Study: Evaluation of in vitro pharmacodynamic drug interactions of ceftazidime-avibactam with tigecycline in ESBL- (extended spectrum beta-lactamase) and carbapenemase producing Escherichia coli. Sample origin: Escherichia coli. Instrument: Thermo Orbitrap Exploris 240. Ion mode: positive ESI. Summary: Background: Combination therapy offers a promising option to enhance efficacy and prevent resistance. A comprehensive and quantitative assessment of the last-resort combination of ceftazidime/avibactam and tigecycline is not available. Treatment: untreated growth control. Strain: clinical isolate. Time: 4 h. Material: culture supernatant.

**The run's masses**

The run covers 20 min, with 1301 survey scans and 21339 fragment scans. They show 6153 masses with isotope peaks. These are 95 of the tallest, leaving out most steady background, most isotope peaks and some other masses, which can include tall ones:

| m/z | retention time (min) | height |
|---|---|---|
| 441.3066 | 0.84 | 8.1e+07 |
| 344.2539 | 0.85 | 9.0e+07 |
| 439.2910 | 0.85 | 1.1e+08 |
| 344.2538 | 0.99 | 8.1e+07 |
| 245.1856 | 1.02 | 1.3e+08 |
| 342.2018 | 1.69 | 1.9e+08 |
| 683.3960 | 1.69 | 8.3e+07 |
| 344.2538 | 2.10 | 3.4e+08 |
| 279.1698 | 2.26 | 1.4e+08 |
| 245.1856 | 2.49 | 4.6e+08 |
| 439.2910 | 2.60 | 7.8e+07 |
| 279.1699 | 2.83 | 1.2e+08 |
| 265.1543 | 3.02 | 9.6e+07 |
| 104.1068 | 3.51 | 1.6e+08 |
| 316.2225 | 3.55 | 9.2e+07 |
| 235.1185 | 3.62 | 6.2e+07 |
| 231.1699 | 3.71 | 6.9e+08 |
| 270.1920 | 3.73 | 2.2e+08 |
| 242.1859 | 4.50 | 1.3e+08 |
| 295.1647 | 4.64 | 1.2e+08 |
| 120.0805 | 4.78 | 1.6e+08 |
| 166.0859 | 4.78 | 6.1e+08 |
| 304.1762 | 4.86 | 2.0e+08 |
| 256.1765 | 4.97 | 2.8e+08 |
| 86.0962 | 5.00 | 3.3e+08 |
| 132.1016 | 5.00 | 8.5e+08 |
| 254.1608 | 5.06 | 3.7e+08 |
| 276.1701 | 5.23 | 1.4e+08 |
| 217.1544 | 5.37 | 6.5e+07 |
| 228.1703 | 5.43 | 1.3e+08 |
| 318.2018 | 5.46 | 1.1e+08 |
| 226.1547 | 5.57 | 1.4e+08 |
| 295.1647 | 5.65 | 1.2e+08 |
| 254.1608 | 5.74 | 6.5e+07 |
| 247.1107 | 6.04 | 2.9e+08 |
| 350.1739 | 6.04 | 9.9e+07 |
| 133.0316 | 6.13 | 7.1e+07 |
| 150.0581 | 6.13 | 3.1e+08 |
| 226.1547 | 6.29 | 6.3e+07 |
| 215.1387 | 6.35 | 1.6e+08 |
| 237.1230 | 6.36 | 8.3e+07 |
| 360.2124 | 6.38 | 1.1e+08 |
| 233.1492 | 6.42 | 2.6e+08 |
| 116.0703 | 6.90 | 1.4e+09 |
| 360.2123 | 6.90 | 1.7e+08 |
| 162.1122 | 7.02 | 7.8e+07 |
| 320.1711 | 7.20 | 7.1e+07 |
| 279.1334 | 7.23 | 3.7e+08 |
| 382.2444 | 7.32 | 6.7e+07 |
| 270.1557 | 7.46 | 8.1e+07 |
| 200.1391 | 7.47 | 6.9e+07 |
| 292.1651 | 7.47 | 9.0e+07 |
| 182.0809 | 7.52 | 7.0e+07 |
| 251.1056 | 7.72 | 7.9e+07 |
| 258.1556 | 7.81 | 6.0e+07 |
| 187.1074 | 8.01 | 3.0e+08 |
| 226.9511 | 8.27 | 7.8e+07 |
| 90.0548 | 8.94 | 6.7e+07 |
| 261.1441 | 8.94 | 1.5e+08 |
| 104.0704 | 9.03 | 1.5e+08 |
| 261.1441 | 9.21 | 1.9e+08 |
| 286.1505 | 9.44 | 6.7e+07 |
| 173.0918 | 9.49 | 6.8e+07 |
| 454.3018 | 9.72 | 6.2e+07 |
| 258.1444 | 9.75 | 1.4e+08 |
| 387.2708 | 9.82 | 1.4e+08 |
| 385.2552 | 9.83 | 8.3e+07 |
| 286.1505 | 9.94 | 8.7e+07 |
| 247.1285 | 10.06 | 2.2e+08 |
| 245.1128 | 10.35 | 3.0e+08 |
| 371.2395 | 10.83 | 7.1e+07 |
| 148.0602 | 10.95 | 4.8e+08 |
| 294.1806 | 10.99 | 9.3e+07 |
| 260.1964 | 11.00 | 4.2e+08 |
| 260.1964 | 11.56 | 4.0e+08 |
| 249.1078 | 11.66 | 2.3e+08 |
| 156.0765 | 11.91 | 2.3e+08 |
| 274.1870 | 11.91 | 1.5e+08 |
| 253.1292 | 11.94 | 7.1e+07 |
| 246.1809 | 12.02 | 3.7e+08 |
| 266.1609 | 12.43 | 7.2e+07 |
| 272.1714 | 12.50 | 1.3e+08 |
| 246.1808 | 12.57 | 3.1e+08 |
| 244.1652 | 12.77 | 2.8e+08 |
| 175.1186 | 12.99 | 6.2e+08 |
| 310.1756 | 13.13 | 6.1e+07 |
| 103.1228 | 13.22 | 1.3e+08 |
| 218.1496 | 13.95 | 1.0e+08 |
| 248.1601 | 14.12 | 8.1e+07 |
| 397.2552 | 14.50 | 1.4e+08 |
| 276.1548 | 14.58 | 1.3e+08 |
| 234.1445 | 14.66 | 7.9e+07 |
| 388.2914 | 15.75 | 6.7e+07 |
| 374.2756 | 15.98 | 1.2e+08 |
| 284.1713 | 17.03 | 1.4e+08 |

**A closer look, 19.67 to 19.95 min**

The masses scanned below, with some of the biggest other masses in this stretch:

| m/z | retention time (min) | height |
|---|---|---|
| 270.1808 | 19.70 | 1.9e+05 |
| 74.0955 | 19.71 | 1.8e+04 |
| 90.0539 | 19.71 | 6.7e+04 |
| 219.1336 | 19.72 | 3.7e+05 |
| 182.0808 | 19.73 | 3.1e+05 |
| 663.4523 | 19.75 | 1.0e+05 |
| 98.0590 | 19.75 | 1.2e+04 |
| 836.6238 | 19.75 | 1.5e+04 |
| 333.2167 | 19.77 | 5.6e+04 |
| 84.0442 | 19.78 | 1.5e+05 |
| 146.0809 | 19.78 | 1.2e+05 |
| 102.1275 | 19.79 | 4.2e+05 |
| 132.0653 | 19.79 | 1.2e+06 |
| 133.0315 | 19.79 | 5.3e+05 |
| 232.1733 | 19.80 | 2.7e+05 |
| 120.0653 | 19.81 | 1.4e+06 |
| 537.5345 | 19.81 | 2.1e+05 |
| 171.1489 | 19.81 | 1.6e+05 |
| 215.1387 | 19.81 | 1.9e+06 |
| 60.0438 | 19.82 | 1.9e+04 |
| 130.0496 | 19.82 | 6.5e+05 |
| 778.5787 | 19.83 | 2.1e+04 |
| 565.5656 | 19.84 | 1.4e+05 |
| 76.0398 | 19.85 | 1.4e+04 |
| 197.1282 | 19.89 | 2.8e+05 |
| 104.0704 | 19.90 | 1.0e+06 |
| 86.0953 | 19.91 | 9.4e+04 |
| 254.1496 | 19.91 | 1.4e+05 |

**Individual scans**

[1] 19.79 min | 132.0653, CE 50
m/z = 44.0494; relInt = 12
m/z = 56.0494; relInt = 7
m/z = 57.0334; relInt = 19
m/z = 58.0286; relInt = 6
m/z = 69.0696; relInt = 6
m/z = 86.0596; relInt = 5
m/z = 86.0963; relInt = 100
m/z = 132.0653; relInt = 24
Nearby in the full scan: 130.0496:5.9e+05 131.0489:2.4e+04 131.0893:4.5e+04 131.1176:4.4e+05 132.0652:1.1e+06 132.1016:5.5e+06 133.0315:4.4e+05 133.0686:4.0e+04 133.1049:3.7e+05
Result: Ion formula C5H10NO3+; adduct and structure open. Some main peaks are unassigned, so the spectrum may be mixed. The spectrum may be mixed.

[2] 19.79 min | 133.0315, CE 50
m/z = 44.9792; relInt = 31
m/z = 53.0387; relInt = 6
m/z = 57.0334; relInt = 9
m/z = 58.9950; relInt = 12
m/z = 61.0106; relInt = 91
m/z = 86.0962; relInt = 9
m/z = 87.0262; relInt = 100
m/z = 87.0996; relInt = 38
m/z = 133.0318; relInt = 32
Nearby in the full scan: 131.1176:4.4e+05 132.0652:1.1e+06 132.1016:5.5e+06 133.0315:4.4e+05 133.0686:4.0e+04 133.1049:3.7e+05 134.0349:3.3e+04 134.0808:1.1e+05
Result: Ion C5H9O2S+, likely [M+H]+ of C5H8O2S; structure open. The spectrum may be mixed.
Possible structures for C5H8O2S [M+H]+ (probability):
3-methylsulfanyloxolan-2-one, CSC1CCOC1=O: 0.19
none of these: 0.81
Peak assignments:
44.9792 CHS+
53.0387 C4H5+
57.0334 C3H5O+
58.9950 C2H3S+
61.0106 C2H5S+
87.0262 C4H7S+
133.0318 C5H9O2S+ (precursor)

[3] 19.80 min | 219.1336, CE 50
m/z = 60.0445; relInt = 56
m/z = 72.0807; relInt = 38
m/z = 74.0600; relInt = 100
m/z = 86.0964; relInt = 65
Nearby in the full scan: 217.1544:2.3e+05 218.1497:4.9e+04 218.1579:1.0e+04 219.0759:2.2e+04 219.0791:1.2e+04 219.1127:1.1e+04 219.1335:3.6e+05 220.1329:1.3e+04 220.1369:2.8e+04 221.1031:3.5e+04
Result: Ion C9H19N2O4+, likely [M+H]+ of C9H18N2O4; structure open. Likely class: Carboxylic acids and derivatives.
Peak assignments:
60.0445 C2H6NO+
72.0807 C4H10N+
74.0600 C3H8NO+
86.0964 C5H12N+

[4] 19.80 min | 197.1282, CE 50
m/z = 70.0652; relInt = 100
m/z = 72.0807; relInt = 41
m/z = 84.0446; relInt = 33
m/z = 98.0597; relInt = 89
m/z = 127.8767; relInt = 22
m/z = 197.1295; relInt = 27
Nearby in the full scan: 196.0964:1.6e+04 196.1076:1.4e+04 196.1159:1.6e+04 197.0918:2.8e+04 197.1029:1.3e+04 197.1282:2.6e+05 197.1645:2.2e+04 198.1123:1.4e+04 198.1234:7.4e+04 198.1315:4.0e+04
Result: Ion C10H17N2O2+, likely [M+H]+ of C10H16N2O2; structure open.
Possible structures for C10H18N2O3 [M+H-H2O]+ (probability):
Valylproline, CC(C)C(N)C(=O)N1CCCC1C(=O)O: 0.11
none of these: 0.89
Peak assignments:
70.0652 C4H8N+
72.0807 C4H10N+
84.0446 C4H6NO+
98.0597 C5H8NO+
197.1295 C10H17N2O2+ (precursor)

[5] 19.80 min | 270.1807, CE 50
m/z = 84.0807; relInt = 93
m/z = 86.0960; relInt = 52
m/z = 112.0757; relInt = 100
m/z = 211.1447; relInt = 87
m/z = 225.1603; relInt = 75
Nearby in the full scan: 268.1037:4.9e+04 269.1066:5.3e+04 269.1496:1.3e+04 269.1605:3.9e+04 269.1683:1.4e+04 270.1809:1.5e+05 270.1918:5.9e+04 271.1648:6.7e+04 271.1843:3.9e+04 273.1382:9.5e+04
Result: Ion formula probably C13H24N3O3+.
Peak assignments:
84.0807 C5H10N+
86.0960 C5H12N+
112.0757 C6H10NO+
211.1447 C11H19N2O2+
225.1603 C12H21N2O2+

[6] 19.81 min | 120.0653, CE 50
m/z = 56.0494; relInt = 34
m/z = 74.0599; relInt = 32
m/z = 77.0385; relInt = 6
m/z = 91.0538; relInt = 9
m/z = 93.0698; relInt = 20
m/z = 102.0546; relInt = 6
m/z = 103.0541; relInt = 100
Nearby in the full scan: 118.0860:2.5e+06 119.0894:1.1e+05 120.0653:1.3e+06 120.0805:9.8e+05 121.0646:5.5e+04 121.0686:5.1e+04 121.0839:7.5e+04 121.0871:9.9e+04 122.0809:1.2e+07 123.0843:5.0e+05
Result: Ion formula C4H10NO3+; adduct and structure open.

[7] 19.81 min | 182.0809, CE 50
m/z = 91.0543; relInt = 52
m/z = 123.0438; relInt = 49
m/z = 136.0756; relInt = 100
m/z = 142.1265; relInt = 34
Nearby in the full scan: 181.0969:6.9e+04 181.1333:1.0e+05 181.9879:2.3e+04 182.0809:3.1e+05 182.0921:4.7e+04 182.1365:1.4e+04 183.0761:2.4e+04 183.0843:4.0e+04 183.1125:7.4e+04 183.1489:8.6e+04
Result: Ion C9H12NO3+, likely [M+H]+ of C9H11NO3; structure open.
Possible structures for C9H11NO3 [M+H]+ (probability):
3-Hydroxyphenylalanine, NC(Cc1cccc(O)c1)C(=O)O: 0.37
Tyrosine, NC(Cc1ccc(O)cc1)C(=O)O: 0.04
none of these: 0.59
Peak assignments:
91.0543 C7H7+
123.0438 C7H7O2+
136.0756 C8H10NO+

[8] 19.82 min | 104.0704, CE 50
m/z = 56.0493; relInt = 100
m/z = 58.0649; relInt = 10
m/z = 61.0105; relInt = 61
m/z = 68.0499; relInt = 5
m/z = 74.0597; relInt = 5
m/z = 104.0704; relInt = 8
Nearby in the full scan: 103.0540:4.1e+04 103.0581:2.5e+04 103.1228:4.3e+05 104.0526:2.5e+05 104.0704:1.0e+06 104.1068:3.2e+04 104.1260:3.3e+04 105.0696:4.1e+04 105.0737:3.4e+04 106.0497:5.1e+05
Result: Ion C4H10NO2+, likely [M+H]+ of C4H9NO2; structure open.
Possible structures for C4H9NO2 [M+H]+ (probability):
(3-aminooxetan-3-yl)methanol, NC1(CO)COC1: 0.11
none of these: 0.89
Peak assignments:
56.0493 C3H6N+
58.0649 C3H8N+
68.0499 C4H6N+
74.0597 C3H8NO+
104.0704 C4H10NO2+ (precursor)

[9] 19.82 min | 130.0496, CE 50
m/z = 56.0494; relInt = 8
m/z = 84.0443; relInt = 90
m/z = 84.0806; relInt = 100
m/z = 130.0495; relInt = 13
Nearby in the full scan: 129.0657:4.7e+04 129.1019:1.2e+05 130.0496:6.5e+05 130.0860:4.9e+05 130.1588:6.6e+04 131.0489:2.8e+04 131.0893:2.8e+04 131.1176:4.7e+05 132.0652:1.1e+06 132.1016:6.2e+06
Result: Ion formula C5H8NO3+; adduct and structure open.

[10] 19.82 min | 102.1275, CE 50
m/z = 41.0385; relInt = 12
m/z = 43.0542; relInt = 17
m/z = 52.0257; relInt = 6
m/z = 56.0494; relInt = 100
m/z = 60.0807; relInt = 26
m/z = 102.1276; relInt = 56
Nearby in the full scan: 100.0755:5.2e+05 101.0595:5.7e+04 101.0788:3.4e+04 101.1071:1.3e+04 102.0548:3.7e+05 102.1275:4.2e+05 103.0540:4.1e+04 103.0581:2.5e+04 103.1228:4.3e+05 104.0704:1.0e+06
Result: Ion formula C6H16N+; adduct and structure open.

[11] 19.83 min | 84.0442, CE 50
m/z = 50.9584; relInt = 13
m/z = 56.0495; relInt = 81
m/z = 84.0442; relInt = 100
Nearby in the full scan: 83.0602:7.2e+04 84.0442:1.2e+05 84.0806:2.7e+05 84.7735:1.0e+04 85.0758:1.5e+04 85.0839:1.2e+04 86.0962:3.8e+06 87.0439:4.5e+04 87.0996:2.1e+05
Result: Ion C4H6NO+, likely [M+H]+ of C4H5NO; structure open. The spectrum may be mixed.
Peak assignments:
56.0495 C3H6N+
84.0442 C4H6NO+ (precursor)

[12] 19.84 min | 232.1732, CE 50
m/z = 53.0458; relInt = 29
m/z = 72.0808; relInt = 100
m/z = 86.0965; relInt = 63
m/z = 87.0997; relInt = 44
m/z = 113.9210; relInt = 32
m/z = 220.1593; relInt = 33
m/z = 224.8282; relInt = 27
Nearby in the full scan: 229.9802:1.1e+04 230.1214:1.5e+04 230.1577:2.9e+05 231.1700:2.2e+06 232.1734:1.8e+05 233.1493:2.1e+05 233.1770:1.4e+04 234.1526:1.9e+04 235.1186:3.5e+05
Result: Ion formula C11H23N2O3+; adduct and structure open. The selected precursor is its M+1 isotope peak.

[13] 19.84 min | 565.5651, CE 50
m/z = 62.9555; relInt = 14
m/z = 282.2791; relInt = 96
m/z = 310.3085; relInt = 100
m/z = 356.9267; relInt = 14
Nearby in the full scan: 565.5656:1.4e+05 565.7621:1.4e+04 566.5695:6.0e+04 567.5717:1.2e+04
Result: Ion formula C36H73N2O2+; adduct and structure open. A better scan would help confirm this.

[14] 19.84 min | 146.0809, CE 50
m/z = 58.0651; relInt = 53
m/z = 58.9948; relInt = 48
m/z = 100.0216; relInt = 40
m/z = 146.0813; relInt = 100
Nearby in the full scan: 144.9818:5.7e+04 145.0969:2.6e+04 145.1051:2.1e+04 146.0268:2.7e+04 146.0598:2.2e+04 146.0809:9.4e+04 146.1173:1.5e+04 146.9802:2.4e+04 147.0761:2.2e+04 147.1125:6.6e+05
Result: Ion formula C6H12NO3+; adduct and structure open. A better scan would help confirm this.

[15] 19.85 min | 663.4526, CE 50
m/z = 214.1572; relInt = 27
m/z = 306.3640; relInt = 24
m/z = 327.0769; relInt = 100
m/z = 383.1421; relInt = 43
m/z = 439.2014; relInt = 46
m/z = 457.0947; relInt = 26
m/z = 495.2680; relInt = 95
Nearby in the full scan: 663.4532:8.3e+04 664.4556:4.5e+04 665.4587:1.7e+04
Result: Ion formula C42H64O4P+; adduct and structure open. A better scan would help confirm this.

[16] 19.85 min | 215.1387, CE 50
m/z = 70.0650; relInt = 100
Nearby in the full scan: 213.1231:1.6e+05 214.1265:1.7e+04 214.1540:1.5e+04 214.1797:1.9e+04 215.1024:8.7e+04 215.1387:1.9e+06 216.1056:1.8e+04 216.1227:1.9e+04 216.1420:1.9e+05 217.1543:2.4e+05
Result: Likely H-Pro-Val-OH, CC(C)C(NC(=O)C1CCCN1)C(=O)O or a close isomer (C10H18N2O3, [M+H]+). Likely class: Carboxylic acids and derivatives.
Peak assignments:
70.0650 C4H8N+

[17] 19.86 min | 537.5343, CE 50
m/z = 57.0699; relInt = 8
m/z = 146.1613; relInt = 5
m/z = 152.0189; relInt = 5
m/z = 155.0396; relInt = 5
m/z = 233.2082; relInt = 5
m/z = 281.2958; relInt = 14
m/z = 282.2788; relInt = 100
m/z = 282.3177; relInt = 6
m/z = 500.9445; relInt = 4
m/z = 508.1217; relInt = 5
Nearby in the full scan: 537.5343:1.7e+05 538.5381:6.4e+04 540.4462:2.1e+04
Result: Ion C34H69N2O2+, likely [M+H]+ of C34H68N2O2; structure open.
Possible structures for C34H68N2O2 [M+H]+ (probability):
N-[2-(hexadecanoylamino)ethyl]hexadecanamide, CCCCCCCCCCCCCCCC(=O)NCCNC(=O)CCCCCCCCCCCCCCC: 0.34
2-hexyl-N-[2-(2-hexyldecanoylamino)ethyl]decanamide, CCCCCCCCC(CCCCCC)C(=O)NCCNC(=O)C(CCCCCC)CCCCCCCC: 0.04
none of these: 0.62
Peak assignments:
57.0699 C4H9+
281.2958 C18H37N2+
282.2788 C18H36NO+

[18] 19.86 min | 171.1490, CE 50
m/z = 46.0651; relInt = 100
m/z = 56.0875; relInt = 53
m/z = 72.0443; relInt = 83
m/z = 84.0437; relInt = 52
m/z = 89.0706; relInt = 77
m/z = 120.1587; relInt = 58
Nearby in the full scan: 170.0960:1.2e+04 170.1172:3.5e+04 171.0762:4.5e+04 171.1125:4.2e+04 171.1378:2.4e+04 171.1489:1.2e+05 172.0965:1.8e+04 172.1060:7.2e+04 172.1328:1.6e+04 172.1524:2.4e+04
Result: Ion formula C9H19N2O+; adduct and structure open.
Peak assignments:
46.0651 C2H8N+
72.0443 C3H6NO+
84.0437 C4H6NO+
89.0706 C3H9N2O+

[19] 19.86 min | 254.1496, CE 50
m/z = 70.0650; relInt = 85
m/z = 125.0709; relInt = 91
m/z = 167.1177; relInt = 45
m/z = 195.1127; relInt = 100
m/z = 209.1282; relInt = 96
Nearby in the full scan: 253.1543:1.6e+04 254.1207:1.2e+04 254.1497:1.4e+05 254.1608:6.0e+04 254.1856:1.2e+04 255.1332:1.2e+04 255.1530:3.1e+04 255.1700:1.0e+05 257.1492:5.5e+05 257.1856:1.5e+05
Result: Ion formula probably C12H20N3O3+.
Peak assignments:
70.0650 C4H8N+
125.0709 C6H9N2O+
167.1177 C9H15N2O+
195.1127 C10H15N2O2+
209.1282 C11H17N2O2+

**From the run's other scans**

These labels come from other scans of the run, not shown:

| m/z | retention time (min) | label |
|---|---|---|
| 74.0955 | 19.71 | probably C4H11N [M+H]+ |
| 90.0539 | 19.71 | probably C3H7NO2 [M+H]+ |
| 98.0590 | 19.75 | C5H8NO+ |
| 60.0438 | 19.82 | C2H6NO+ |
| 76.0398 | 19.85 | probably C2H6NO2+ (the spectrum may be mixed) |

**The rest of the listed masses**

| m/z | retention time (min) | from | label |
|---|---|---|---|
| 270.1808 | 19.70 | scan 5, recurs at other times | tentatively C13H24N3O3+ (perhaps background, or a peak's tail) |
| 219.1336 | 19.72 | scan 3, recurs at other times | probably C9H18N2O4 [M+H]+ (perhaps background, or a peak's tail) |
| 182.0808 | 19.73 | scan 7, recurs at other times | probably C9H11NO3 [M+H]+ (perhaps background, or a peak's tail) |
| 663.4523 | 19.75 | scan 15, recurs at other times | probably C42H64O4P+ (perhaps background, or a peak's tail) |
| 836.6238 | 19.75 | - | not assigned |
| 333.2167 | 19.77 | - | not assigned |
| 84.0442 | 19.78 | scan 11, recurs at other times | probably C4H5NO [M+H]+ (the spectrum may be mixed) (perhaps background, or a peak's tail) |
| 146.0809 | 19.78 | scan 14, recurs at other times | probably C6H12NO3+ (perhaps background, or a peak's tail) |
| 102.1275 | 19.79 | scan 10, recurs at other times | probably C6H16N+ (perhaps background, or a peak's tail) |
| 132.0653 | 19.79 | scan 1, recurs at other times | probably C5H10NO3+ (the spectrum may be mixed) (perhaps background, or a peak's tail) |
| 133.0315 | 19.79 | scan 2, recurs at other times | probably C5H8O2S [M+H]+ (the spectrum may be mixed) (perhaps background, or a peak's tail) |
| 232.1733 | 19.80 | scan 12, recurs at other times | perhaps an isotope peak of C11H23N2O3+ (perhaps background, or a peak's tail) |
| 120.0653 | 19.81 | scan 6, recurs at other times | probably C4H10NO3+ (perhaps background, or a peak's tail) |
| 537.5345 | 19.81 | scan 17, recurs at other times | probably C34H68N2O2 [M+H]+ (perhaps background, or a peak's tail) |
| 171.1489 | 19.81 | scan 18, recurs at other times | C9H19N2O+ (perhaps background, or a peak's tail) |
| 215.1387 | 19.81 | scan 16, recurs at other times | likely H-Pro-Val-OH or an isomer, C10H18N2O3 [M+H]+ (perhaps background, or a peak's tail) |
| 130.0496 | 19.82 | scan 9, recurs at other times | probably C5H8NO3+ (perhaps background, or a peak's tail) |
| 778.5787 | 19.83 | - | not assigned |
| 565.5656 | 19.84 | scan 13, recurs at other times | probably C36H73N2O2+ (perhaps background, or a peak's tail) |
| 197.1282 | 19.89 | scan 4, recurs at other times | probably C10H16N2O2 [M+H]+ (perhaps background, or a peak's tail) |
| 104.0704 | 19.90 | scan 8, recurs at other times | probably C4H9NO2 [M+H]+ (perhaps background, or a peak's tail) |
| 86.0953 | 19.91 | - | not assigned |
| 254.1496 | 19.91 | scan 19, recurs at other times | tentatively C12H20N3O3+ (perhaps background, or a peak's tail) |